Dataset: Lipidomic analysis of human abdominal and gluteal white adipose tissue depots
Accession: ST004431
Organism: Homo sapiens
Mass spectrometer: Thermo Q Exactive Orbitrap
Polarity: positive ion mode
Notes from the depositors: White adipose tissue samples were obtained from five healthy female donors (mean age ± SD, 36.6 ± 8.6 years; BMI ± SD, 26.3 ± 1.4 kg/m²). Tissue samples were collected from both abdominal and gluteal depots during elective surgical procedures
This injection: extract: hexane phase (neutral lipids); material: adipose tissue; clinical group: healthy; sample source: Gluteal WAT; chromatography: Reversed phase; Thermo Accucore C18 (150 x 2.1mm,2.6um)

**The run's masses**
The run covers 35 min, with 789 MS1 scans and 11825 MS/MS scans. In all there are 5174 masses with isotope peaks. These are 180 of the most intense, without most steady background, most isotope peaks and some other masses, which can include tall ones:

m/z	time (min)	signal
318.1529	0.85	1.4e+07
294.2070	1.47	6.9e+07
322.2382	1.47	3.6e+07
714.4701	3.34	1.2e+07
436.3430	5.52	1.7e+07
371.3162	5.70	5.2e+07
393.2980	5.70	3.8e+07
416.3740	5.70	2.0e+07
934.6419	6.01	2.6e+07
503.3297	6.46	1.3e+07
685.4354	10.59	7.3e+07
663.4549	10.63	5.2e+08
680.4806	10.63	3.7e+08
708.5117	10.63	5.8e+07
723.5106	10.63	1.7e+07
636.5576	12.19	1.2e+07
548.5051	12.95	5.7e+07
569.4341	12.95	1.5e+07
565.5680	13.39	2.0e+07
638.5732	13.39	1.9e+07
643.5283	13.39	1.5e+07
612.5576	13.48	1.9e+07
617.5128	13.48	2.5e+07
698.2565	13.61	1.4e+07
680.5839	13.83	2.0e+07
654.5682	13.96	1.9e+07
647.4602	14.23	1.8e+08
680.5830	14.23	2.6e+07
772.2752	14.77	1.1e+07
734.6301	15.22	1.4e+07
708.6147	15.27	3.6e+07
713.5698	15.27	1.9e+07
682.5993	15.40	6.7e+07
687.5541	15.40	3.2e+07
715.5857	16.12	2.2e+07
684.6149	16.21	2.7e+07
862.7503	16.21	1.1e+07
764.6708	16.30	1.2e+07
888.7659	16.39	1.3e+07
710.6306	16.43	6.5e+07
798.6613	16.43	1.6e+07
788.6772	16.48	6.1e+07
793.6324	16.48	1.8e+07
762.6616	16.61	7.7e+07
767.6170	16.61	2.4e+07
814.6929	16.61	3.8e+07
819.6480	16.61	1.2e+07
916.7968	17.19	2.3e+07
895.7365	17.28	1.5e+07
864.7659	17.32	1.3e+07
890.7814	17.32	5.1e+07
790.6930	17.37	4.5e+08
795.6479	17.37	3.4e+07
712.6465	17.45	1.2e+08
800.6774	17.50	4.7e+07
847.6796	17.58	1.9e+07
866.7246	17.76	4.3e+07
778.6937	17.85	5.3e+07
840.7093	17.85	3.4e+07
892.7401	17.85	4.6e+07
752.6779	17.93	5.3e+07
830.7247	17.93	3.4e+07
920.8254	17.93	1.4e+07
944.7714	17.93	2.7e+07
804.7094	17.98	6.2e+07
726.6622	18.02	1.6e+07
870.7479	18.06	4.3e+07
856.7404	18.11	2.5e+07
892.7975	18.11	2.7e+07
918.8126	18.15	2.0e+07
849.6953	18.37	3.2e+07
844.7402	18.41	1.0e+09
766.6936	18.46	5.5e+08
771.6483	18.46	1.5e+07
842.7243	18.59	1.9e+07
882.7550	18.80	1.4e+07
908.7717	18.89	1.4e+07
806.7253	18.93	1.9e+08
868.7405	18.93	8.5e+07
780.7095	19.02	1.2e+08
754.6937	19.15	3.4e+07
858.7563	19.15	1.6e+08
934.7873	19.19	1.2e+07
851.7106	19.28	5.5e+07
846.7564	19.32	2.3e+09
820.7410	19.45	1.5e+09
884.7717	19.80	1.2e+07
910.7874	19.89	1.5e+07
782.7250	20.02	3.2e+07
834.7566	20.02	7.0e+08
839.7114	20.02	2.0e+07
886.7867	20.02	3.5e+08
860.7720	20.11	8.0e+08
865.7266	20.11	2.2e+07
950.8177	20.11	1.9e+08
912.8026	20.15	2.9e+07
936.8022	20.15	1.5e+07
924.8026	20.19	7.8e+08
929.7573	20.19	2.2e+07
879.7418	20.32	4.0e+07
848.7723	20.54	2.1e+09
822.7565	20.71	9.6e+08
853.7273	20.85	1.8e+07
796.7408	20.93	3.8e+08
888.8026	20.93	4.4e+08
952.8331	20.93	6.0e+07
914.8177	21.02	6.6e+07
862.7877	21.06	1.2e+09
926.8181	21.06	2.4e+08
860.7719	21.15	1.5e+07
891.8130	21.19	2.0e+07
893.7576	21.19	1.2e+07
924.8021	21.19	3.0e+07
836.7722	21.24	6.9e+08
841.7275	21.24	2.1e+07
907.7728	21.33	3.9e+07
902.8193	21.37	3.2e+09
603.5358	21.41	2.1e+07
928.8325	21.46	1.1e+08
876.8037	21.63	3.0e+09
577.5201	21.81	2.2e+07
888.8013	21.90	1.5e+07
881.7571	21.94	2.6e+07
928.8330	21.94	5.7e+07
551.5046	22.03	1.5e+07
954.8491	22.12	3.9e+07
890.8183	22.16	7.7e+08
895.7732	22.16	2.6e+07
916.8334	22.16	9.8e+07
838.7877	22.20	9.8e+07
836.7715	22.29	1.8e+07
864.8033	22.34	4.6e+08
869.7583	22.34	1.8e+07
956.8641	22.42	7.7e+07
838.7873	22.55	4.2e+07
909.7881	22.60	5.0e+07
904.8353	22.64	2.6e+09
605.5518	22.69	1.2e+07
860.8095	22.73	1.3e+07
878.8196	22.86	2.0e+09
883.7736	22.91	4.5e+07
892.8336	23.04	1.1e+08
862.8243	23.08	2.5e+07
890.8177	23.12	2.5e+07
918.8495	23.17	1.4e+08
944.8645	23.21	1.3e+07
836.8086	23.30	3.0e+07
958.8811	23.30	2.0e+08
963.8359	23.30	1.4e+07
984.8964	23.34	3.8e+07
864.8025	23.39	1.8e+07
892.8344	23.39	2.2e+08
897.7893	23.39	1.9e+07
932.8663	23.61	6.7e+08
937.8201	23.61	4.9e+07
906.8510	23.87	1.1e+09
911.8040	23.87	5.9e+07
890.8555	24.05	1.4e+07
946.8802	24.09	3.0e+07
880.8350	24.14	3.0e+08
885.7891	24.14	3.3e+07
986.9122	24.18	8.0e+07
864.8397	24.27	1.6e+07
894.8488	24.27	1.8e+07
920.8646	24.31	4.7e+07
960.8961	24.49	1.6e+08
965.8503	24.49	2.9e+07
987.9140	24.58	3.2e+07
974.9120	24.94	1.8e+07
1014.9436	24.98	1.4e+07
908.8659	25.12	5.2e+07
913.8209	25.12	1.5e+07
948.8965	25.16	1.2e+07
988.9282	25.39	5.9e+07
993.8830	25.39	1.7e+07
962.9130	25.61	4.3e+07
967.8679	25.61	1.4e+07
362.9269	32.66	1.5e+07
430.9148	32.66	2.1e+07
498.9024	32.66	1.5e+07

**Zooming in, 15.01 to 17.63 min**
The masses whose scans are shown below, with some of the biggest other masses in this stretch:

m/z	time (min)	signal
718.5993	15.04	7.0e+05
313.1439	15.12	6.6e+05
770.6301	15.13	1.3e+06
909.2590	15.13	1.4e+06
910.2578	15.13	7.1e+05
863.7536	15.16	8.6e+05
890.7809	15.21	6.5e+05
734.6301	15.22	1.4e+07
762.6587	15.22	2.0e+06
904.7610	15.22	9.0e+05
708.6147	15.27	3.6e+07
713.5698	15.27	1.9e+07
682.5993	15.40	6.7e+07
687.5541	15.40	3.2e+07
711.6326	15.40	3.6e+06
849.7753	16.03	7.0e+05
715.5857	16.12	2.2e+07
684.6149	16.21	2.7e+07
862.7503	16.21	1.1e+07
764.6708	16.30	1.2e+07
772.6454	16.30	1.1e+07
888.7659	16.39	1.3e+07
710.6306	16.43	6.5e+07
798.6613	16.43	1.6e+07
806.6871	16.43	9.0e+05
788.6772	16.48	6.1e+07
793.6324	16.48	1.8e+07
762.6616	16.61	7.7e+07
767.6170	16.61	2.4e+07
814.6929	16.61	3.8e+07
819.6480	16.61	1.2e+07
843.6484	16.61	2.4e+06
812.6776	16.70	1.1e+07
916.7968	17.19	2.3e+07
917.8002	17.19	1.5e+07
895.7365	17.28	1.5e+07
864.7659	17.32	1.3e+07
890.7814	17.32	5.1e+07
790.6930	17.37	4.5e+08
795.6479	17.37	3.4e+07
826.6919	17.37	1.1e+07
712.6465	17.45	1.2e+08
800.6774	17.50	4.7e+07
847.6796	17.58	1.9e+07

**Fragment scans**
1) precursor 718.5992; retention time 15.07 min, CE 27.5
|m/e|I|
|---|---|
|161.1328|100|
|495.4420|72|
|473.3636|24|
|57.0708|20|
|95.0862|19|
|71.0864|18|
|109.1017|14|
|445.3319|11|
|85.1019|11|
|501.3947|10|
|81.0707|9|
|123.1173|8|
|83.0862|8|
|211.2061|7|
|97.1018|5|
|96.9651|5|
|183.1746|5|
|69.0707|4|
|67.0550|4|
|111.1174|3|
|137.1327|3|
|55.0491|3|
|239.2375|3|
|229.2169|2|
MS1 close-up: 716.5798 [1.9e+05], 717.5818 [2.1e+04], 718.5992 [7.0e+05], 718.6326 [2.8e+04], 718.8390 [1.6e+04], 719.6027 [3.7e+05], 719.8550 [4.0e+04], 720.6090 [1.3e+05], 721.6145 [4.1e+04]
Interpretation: Ion formula probably C44H80NO6+.
Peak assignments: m/z 57.0708 C4H9+; m/z 69.0707 C5H9+; m/z 71.0864 C5H11+; m/z 81.0707 C6H9+; m/z 83.0862 C6H11+; m/z 85.1019 C6H13+; m/z 95.0862 C7H11+; m/z 97.1018 C7H13+; m/z 109.1017 C8H13+; m/z 161.1328 C12H17+; m/z 183.1746 C12H23O+; m/z 211.2061 C14H27O+; m/z 445.3319 C28H45O4+; m/z 473.3636 C30H49O4+; m/z 495.4420 C31H59O4+; m/z 501.3947 C32H53O4+

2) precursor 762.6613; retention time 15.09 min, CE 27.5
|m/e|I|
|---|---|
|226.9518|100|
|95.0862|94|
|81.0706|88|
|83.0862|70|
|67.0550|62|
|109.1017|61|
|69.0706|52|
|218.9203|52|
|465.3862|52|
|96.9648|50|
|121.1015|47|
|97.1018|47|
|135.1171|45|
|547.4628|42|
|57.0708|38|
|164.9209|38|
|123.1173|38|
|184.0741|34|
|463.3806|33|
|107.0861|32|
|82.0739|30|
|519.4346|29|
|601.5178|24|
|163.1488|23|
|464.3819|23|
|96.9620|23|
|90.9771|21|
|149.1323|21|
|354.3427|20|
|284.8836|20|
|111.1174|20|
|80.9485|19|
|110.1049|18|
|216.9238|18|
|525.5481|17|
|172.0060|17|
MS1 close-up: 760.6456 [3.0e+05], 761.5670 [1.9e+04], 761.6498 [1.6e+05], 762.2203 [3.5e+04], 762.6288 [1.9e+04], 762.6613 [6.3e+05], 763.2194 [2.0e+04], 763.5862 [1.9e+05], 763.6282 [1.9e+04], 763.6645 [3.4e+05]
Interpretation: By mass alone: 163.1488 C12H19+, 111.1174 C8H15+, 109.1017 C8H13+, 107.0861 C8H11+, 97.1018 C7H13+, 95.0862 C7H11+, 83.0862 C6H11+, 81.0706 C6H9+, 69.0706 C5H9+, 67.0550 C5H7+. Formula: undetermined. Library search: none.

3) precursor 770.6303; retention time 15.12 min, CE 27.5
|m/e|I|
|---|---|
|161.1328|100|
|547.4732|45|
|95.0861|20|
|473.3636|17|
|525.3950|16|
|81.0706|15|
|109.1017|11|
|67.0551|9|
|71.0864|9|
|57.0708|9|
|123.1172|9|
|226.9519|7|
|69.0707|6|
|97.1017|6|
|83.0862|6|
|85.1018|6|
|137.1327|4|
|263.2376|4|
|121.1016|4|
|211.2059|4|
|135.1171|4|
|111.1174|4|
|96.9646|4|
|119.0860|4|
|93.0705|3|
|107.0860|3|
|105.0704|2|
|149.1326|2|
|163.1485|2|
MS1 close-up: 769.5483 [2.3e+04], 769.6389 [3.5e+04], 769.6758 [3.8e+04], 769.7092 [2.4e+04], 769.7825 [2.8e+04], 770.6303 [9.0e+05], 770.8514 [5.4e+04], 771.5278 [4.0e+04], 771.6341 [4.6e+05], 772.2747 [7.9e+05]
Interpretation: Ion formula probably C48H84NO6+.
Peak assignments: m/z 57.0708 C4H9+; m/z 67.0551 C5H7+; m/z 69.0707 C5H9+; m/z 71.0864 C5H11+; m/z 81.0706 C6H9+; m/z 83.0862 C6H11+; m/z 85.1018 C6H13+; m/z 95.0861 C7H11+; m/z 97.1017 C7H13+; m/z 109.1017 C8H13+; m/z 161.1328 C12H17+; m/z 263.2376 C18H31O+; m/z 473.3636 C30H49O4+; m/z 525.3950 C34H53O4+; m/z 547.4732 C35H63O4+

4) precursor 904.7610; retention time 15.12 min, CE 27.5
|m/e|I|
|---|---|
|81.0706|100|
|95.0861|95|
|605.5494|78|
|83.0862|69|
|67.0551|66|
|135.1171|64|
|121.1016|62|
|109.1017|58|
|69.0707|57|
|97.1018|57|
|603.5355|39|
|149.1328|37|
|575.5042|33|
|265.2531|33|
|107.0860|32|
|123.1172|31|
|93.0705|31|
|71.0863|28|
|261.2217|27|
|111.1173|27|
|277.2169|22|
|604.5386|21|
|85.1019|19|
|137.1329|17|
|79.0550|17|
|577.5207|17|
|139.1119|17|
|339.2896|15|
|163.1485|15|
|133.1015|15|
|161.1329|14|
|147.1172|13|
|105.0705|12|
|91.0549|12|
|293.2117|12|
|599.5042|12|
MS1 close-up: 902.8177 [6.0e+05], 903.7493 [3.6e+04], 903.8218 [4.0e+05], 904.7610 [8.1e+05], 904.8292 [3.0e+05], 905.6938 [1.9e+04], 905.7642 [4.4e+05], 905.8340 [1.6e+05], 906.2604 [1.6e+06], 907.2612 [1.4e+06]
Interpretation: Ion formula probably C55H102NO8+. This ion alone may not settle the call.
Peak assignments: m/z 67.0551 C5H7+; m/z 69.0707 C5H9+; m/z 71.0863 C5H11+; m/z 79.0550 C6H7+; m/z 81.0706 C6H9+; m/z 83.0862 C6H11+; m/z 85.1019 C6H13+; m/z 91.0549 C7H7+; m/z 93.0705 C7H9+; m/z 95.0861 C7H11+; m/z 97.1018 C7H13+; m/z 105.0705 C8H9+; m/z 107.0860 C8H11+; m/z 109.1017 C8H13+; m/z 111.1173 C8H15+; m/z 133.1015 C10H13+; m/z 139.1119 C9H15O+; m/z 147.1172 C11H15+; m/z 161.1329 C12H17+; m/z 163.1485 C12H19+; m/z 261.2217 C18H29O+; m/z 265.2531 C18H33O+; m/z 277.2169 C18H29O2+; m/z 293.2117 C18H29O3+; m/z 575.5042 C37H67O4+; m/z 577.5207 C37H69O4+; m/z 603.5355 C39H71O4+

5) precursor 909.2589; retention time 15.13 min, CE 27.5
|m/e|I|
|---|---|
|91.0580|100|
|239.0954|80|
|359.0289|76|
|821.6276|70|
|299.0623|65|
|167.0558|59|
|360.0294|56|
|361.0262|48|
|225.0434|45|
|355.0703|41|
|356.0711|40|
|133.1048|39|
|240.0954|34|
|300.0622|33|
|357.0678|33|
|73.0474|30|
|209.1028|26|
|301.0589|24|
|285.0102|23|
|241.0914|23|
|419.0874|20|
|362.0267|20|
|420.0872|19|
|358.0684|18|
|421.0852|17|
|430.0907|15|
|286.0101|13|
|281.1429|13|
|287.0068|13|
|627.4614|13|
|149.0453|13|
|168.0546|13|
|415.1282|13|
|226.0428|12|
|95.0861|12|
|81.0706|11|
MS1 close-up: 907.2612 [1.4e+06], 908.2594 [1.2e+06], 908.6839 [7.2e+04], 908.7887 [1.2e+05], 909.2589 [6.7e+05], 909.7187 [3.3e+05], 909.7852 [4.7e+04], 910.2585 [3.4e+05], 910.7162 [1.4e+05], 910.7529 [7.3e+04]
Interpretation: By mass alone: 149.0453 C5H9O5+, 95.0861 C7H11+, 81.0706 C6H9+. Formula: undetermined. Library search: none.

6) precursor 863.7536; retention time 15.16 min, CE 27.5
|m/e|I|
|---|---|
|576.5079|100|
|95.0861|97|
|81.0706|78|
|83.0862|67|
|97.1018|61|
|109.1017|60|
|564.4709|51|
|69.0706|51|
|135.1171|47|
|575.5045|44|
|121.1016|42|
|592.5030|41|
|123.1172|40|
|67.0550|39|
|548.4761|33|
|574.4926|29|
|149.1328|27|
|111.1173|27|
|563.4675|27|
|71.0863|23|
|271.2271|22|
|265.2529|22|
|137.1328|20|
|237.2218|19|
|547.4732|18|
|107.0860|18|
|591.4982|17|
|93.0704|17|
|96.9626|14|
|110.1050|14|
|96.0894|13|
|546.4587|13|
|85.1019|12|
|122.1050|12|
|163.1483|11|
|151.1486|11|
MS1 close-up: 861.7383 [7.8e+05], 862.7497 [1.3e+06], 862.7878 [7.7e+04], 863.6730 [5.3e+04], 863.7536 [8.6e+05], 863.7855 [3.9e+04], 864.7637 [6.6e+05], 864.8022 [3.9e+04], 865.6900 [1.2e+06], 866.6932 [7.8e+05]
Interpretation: The ion is C53H100NO7+. What was isolated is the M+1 isotope of that ion.

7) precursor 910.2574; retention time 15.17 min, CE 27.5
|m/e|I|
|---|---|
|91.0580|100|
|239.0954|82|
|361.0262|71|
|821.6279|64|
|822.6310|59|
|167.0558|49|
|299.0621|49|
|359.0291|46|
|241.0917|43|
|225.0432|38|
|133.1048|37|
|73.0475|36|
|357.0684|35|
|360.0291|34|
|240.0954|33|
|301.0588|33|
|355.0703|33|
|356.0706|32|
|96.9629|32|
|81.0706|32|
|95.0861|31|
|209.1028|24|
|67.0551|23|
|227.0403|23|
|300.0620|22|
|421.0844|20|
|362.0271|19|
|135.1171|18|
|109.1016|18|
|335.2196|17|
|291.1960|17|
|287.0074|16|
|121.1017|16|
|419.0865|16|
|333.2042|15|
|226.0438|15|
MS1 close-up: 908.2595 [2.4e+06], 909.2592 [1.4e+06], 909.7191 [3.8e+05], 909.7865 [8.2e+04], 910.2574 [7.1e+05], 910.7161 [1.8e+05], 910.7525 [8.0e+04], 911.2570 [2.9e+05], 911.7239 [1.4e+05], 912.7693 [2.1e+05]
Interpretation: By mass alone: 109.1016 C8H13+, 95.0861 C7H11+, 81.0706 C6H9+, 67.0551 C5H7+. Formula: undetermined. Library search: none.

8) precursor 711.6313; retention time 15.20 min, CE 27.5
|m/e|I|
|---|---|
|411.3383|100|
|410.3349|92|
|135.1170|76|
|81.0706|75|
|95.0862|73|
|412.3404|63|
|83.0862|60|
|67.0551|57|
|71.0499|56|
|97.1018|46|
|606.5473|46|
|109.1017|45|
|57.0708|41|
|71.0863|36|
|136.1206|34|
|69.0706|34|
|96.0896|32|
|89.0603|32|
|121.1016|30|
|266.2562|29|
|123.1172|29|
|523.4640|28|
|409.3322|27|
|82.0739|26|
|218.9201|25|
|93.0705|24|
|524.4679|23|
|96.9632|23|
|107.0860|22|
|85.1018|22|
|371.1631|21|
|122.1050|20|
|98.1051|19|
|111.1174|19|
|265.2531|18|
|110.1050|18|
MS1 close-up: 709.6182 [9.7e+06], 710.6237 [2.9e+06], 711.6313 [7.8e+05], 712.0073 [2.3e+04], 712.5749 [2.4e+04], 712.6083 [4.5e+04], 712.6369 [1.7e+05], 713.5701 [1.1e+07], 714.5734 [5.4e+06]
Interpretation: By mass alone: 111.1174 C8H15+, 109.1017 C8H13+, 107.0860 C8H11+, 97.1018 C7H13+, 95.0862 C7H11+, 93.0705 C7H9+, 89.0603 C4H9O2+, 85.1018 C6H13+, 83.0862 C6H11+, 81.0706 C6H9+, 71.0863 C5H11+, 71.0499 C4H7O+, 69.0706 C5H9+, 67.0551 C5H7+. Often a marker: 89.0603 (polyethylene glycol unit); isomers are possible. Formula: undetermined. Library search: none.

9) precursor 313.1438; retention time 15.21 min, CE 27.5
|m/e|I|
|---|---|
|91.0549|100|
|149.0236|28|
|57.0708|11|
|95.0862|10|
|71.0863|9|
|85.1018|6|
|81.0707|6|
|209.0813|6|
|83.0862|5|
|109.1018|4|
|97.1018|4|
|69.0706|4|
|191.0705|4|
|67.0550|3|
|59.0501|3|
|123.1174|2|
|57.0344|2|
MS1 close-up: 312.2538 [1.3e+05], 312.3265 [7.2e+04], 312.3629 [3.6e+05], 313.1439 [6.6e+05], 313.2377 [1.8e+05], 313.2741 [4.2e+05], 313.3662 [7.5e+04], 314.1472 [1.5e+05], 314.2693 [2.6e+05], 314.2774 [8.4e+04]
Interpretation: Likely Benzyl butyl phthalate, CCCCOC(=O)c1ccccc1C(=O)OCc1ccccc1 or a close isomer (C19H20O4, [M+H]+). Likely class: Benzene and substituted derivatives. The spectrum may be mixed.
Peak assignments: m/z 57.0708 C4H9+; m/z 71.0863 C5H11+; m/z 81.0707 C6H9+; m/z 83.0862 C6H11+; m/z 85.1018 C6H13+; m/z 91.0549 C7H7+; m/z 95.0862 C7H11+; m/z 97.1018 C7H13+; m/z 109.1018 C8H13+; m/z 149.0236 C8H5O3+; m/z 209.0813 C11H13O4+

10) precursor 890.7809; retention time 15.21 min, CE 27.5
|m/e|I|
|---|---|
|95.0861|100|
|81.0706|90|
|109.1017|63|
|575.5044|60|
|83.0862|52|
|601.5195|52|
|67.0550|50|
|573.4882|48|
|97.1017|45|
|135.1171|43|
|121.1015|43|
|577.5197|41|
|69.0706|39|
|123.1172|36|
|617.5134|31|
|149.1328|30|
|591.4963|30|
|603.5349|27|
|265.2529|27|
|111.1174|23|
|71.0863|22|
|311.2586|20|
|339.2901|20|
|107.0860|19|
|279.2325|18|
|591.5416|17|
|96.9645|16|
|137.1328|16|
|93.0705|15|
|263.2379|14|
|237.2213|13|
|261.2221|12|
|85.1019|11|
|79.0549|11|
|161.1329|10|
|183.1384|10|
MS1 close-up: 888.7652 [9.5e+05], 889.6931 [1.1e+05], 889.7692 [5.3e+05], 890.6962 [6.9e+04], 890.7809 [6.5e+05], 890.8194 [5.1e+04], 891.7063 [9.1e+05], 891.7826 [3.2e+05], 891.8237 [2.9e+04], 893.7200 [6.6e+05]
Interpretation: C55H104NO7+; most likely C55H100O7 as [M+NH4]+. No structure assigned.
Peak assignments: m/z 67.0550 C5H7+; m/z 69.0706 C5H9+; m/z 71.0863 C5H11+; m/z 79.0549 C6H7+; m/z 81.0706 C6H9+; m/z 83.0862 C6H11+; m/z 85.1019 C6H13+; m/z 93.0705 C7H9+; m/z 95.0861 C7H11+; m/z 97.1017 C7H13+; m/z 107.0860 C8H11+; m/z 109.1017 C8H13+; m/z 111.1174 C8H15+; m/z 161.1329 C12H17+; m/z 183.1384 C11H19O2+; m/z 261.2221 C18H29O+; m/z 263.2379 C18H31O+; m/z 279.2325 C18H31O2+; m/z 311.2586 C19H35O3+; m/z 339.2901 C21H39O3+; m/z 575.5044 C37H67O4+

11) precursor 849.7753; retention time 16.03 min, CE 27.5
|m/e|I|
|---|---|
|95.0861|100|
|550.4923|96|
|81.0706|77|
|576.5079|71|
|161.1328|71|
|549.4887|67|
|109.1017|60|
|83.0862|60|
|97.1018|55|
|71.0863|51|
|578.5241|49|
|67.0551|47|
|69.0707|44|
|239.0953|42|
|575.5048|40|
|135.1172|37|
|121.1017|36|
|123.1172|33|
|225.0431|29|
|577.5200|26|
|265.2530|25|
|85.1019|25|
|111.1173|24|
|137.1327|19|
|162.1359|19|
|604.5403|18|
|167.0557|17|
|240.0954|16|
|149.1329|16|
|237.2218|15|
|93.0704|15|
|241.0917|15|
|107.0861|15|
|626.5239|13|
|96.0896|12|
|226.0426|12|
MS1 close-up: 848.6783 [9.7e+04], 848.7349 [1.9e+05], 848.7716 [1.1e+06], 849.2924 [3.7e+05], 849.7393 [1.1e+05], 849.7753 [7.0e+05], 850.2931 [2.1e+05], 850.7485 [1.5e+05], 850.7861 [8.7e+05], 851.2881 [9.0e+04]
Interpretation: Ion formula probably C53H102NO6+.

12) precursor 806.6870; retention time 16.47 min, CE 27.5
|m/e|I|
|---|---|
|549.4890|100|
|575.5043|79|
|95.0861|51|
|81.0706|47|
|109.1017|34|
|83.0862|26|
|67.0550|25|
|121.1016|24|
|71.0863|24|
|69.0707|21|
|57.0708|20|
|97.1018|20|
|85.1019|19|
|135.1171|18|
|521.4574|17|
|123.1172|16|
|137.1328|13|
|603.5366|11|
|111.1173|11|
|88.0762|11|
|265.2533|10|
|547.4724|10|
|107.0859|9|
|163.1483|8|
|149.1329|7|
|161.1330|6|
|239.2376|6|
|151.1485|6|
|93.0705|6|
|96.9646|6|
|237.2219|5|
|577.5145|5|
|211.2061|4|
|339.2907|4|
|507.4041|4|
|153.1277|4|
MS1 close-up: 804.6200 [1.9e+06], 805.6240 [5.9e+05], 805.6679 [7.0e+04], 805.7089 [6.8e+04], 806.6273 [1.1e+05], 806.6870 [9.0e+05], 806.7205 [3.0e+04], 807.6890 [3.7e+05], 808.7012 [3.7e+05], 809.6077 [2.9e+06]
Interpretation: By mass alone: 161.1330 C12H17+, 151.1485 C11H19+, 111.1173 C8H15+, 109.1017 C8H13+, 107.0859 C8H11+, 97.1018 C7H13+, 95.0861 C7H11+, 93.0705 C7H9+, 88.0762 C4H10NO+, 85.1019 C6H13+, 83.0862 C6H11+, 81.0706 C6H9+, 71.0863 C5H11+, 69.0707 C5H9+, 67.0550 C5H7+. Formula: undetermined. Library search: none.

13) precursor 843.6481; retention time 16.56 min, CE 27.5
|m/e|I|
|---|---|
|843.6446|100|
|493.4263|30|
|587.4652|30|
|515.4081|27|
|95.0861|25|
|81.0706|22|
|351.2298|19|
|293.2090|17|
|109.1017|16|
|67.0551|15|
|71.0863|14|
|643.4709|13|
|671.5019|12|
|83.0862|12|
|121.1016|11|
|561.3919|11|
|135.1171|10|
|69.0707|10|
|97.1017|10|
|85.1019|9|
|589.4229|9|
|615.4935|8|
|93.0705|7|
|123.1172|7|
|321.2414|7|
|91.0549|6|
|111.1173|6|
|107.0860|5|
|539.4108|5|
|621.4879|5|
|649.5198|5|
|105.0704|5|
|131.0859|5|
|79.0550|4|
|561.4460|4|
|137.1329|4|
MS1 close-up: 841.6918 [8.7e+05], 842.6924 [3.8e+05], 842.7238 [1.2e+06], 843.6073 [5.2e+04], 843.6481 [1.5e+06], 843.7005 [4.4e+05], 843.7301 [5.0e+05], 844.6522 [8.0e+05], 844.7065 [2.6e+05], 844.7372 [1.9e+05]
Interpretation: By mass alone: 131.0859 C10H11+, 111.1173 C8H15+, 109.1017 C8H13+, 107.0860 C8H11+, 105.0704 C8H9+, 97.1017 C7H13+, 95.0861 C7H11+, 93.0705 C7H9+, 91.0549 C7H7+, 85.1019 C6H13+, 83.0862 C6H11+, 81.0706 C6H9+, 79.0550 C6H7+, 71.0863 C5H11+, 69.0707 C5H9+, 67.0551 C5H7+. Often a marker: 91.0549 (benzyl or tropylium); isomers are possible. Formula: undetermined. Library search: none.

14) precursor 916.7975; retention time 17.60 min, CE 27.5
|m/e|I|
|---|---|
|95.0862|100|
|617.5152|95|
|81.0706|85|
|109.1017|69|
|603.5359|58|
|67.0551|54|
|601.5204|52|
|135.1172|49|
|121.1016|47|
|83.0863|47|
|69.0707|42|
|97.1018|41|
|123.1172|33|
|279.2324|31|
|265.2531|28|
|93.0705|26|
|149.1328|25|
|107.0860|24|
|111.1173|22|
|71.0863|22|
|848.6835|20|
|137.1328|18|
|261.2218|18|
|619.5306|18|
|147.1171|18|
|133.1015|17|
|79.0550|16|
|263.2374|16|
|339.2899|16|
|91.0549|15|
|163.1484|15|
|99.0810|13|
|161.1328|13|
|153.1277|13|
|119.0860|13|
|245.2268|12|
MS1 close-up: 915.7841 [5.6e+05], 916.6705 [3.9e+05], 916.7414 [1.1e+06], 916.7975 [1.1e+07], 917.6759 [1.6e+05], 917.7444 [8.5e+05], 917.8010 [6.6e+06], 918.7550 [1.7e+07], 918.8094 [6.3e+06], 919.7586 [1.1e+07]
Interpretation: Ion formula probably C57H106NO7+.
Peak assignments: m/z 67.0551 C5H7+; m/z 69.0707 C5H9+; m/z 71.0863 C5H11+; m/z 79.0550 C6H7+; m/z 81.0706 C6H9+; m/z 83.0863 C6H11+; m/z 91.0549 C7H7+; m/z 93.0705 C7H9+; m/z 95.0862 C7H11+; m/z 97.1018 C7H13+; m/z 99.0810 C6H11O+; m/z 107.0860 C8H11+; m/z 109.1017 C8H13+; m/z 111.1173 C8H15+; m/z 119.0860 C9H11+; m/z 133.1015 C10H13+; m/z 147.1171 C11H15+; m/z 153.1277 C10H17O+; m/z 161.1328 C12H17+; m/z 163.1484 C12H19+; m/z 245.2268 C18H29+; m/z 261.2218 C18H29O+; m/z 263.2374 C18H31O+; m/z 265.2531 C18H33O+; m/z 279.2324 C18H31O2+; m/z 339.2899 C21H39O3+; m/z 601.5204 C39H69O4+; m/z 603.5359 C39H71O4+; m/z 617.5152 C39H69O5+; m/z 619.5306 C39H71O5+

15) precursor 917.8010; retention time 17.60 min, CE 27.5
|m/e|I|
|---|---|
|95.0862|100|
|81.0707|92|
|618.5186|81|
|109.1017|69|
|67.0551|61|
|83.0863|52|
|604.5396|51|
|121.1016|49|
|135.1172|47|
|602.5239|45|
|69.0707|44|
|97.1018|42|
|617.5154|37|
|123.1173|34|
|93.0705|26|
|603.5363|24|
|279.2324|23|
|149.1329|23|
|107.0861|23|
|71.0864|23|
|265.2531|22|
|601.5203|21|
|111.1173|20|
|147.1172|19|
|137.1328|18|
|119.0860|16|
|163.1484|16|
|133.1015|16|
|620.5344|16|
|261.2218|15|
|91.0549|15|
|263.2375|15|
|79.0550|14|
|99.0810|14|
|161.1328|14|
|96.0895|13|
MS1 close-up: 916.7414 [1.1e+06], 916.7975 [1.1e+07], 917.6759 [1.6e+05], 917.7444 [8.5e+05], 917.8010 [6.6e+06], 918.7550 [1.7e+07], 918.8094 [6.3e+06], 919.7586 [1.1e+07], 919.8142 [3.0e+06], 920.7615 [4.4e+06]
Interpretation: Ion formula probably C57H106NO7+.

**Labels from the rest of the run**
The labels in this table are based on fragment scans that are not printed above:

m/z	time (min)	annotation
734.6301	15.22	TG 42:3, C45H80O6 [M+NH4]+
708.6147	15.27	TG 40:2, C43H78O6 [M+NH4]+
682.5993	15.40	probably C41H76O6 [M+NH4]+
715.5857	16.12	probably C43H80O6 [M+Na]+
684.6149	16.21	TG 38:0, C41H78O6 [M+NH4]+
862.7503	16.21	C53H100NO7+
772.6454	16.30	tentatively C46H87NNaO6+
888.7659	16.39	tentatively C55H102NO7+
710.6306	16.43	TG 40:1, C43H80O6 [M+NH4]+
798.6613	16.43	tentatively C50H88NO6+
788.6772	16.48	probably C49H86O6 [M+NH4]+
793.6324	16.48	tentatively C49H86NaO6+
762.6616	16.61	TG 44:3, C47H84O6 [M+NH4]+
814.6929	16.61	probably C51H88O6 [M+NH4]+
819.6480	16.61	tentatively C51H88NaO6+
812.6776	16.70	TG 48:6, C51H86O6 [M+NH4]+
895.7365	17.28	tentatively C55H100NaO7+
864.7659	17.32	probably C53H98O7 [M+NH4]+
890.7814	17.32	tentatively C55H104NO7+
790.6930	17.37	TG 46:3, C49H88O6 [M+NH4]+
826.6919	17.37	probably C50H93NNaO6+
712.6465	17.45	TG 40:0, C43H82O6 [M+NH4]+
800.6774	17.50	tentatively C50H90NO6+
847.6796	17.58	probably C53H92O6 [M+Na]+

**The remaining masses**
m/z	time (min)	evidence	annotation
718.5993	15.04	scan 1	tentatively C44H80NO6+
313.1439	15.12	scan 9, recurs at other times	likely Benzyl butyl phthalate or an isomer, C19H20O4 [M+H]+ (the spectrum may be mixed), usually a lab contaminant (perhaps background, or a peak's tail)
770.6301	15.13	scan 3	tentatively C48H84NO6+
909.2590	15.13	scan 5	no label
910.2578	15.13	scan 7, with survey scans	probably an isotope peak of 909.2590
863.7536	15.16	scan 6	perhaps an isotope peak of C53H100NO7+
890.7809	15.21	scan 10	probably C55H100O7 [M+NH4]+
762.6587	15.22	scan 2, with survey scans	probably an isotope peak of 760.6457
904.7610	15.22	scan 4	tentatively C55H102NO8+
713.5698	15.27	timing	probably [M+Na]+ of the molecule that gives 708.6147 (TG 40:2)
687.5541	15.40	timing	probably [M+Na]+ of the molecule that gives 682.5993 (C41H76O6)
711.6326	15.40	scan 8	no label
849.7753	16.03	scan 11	perhaps an isotope peak of C53H102NO6+
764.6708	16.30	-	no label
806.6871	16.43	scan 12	no label
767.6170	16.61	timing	probably [M+Na]+ of the molecule that gives 762.6616 (TG 44:3)
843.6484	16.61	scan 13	no label
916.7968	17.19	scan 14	tentatively C57H106NO7+
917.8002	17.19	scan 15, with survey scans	probably an isotope peak of 916.7968
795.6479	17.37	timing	probably [M+Na]+ of the molecule that gives 790.6930 (TG 46:3)

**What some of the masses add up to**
- At 15.27 min, 2 masses probably come from one molecule, TG 40:2 (C43H78O6): 708.6147 [M+NH4]+ and 713.5698 [M+Na]+.
- At 15.40 min, 2 masses probably come from one molecule, C41H76O6: 682.5993 [M+NH4]+ and 687.5541 [M+Na]+.
- At 16.61 min, 2 masses probably come from one molecule, TG 44:3 (C47H84O6): 762.6616 [M+NH4]+ and 767.6170 [M+Na]+.
- At 17.37 min, 2 masses probably come from one molecule, TG 46:3 (C49H88O6): 790.6930 [M+NH4]+ and 795.6479 [M+Na]+.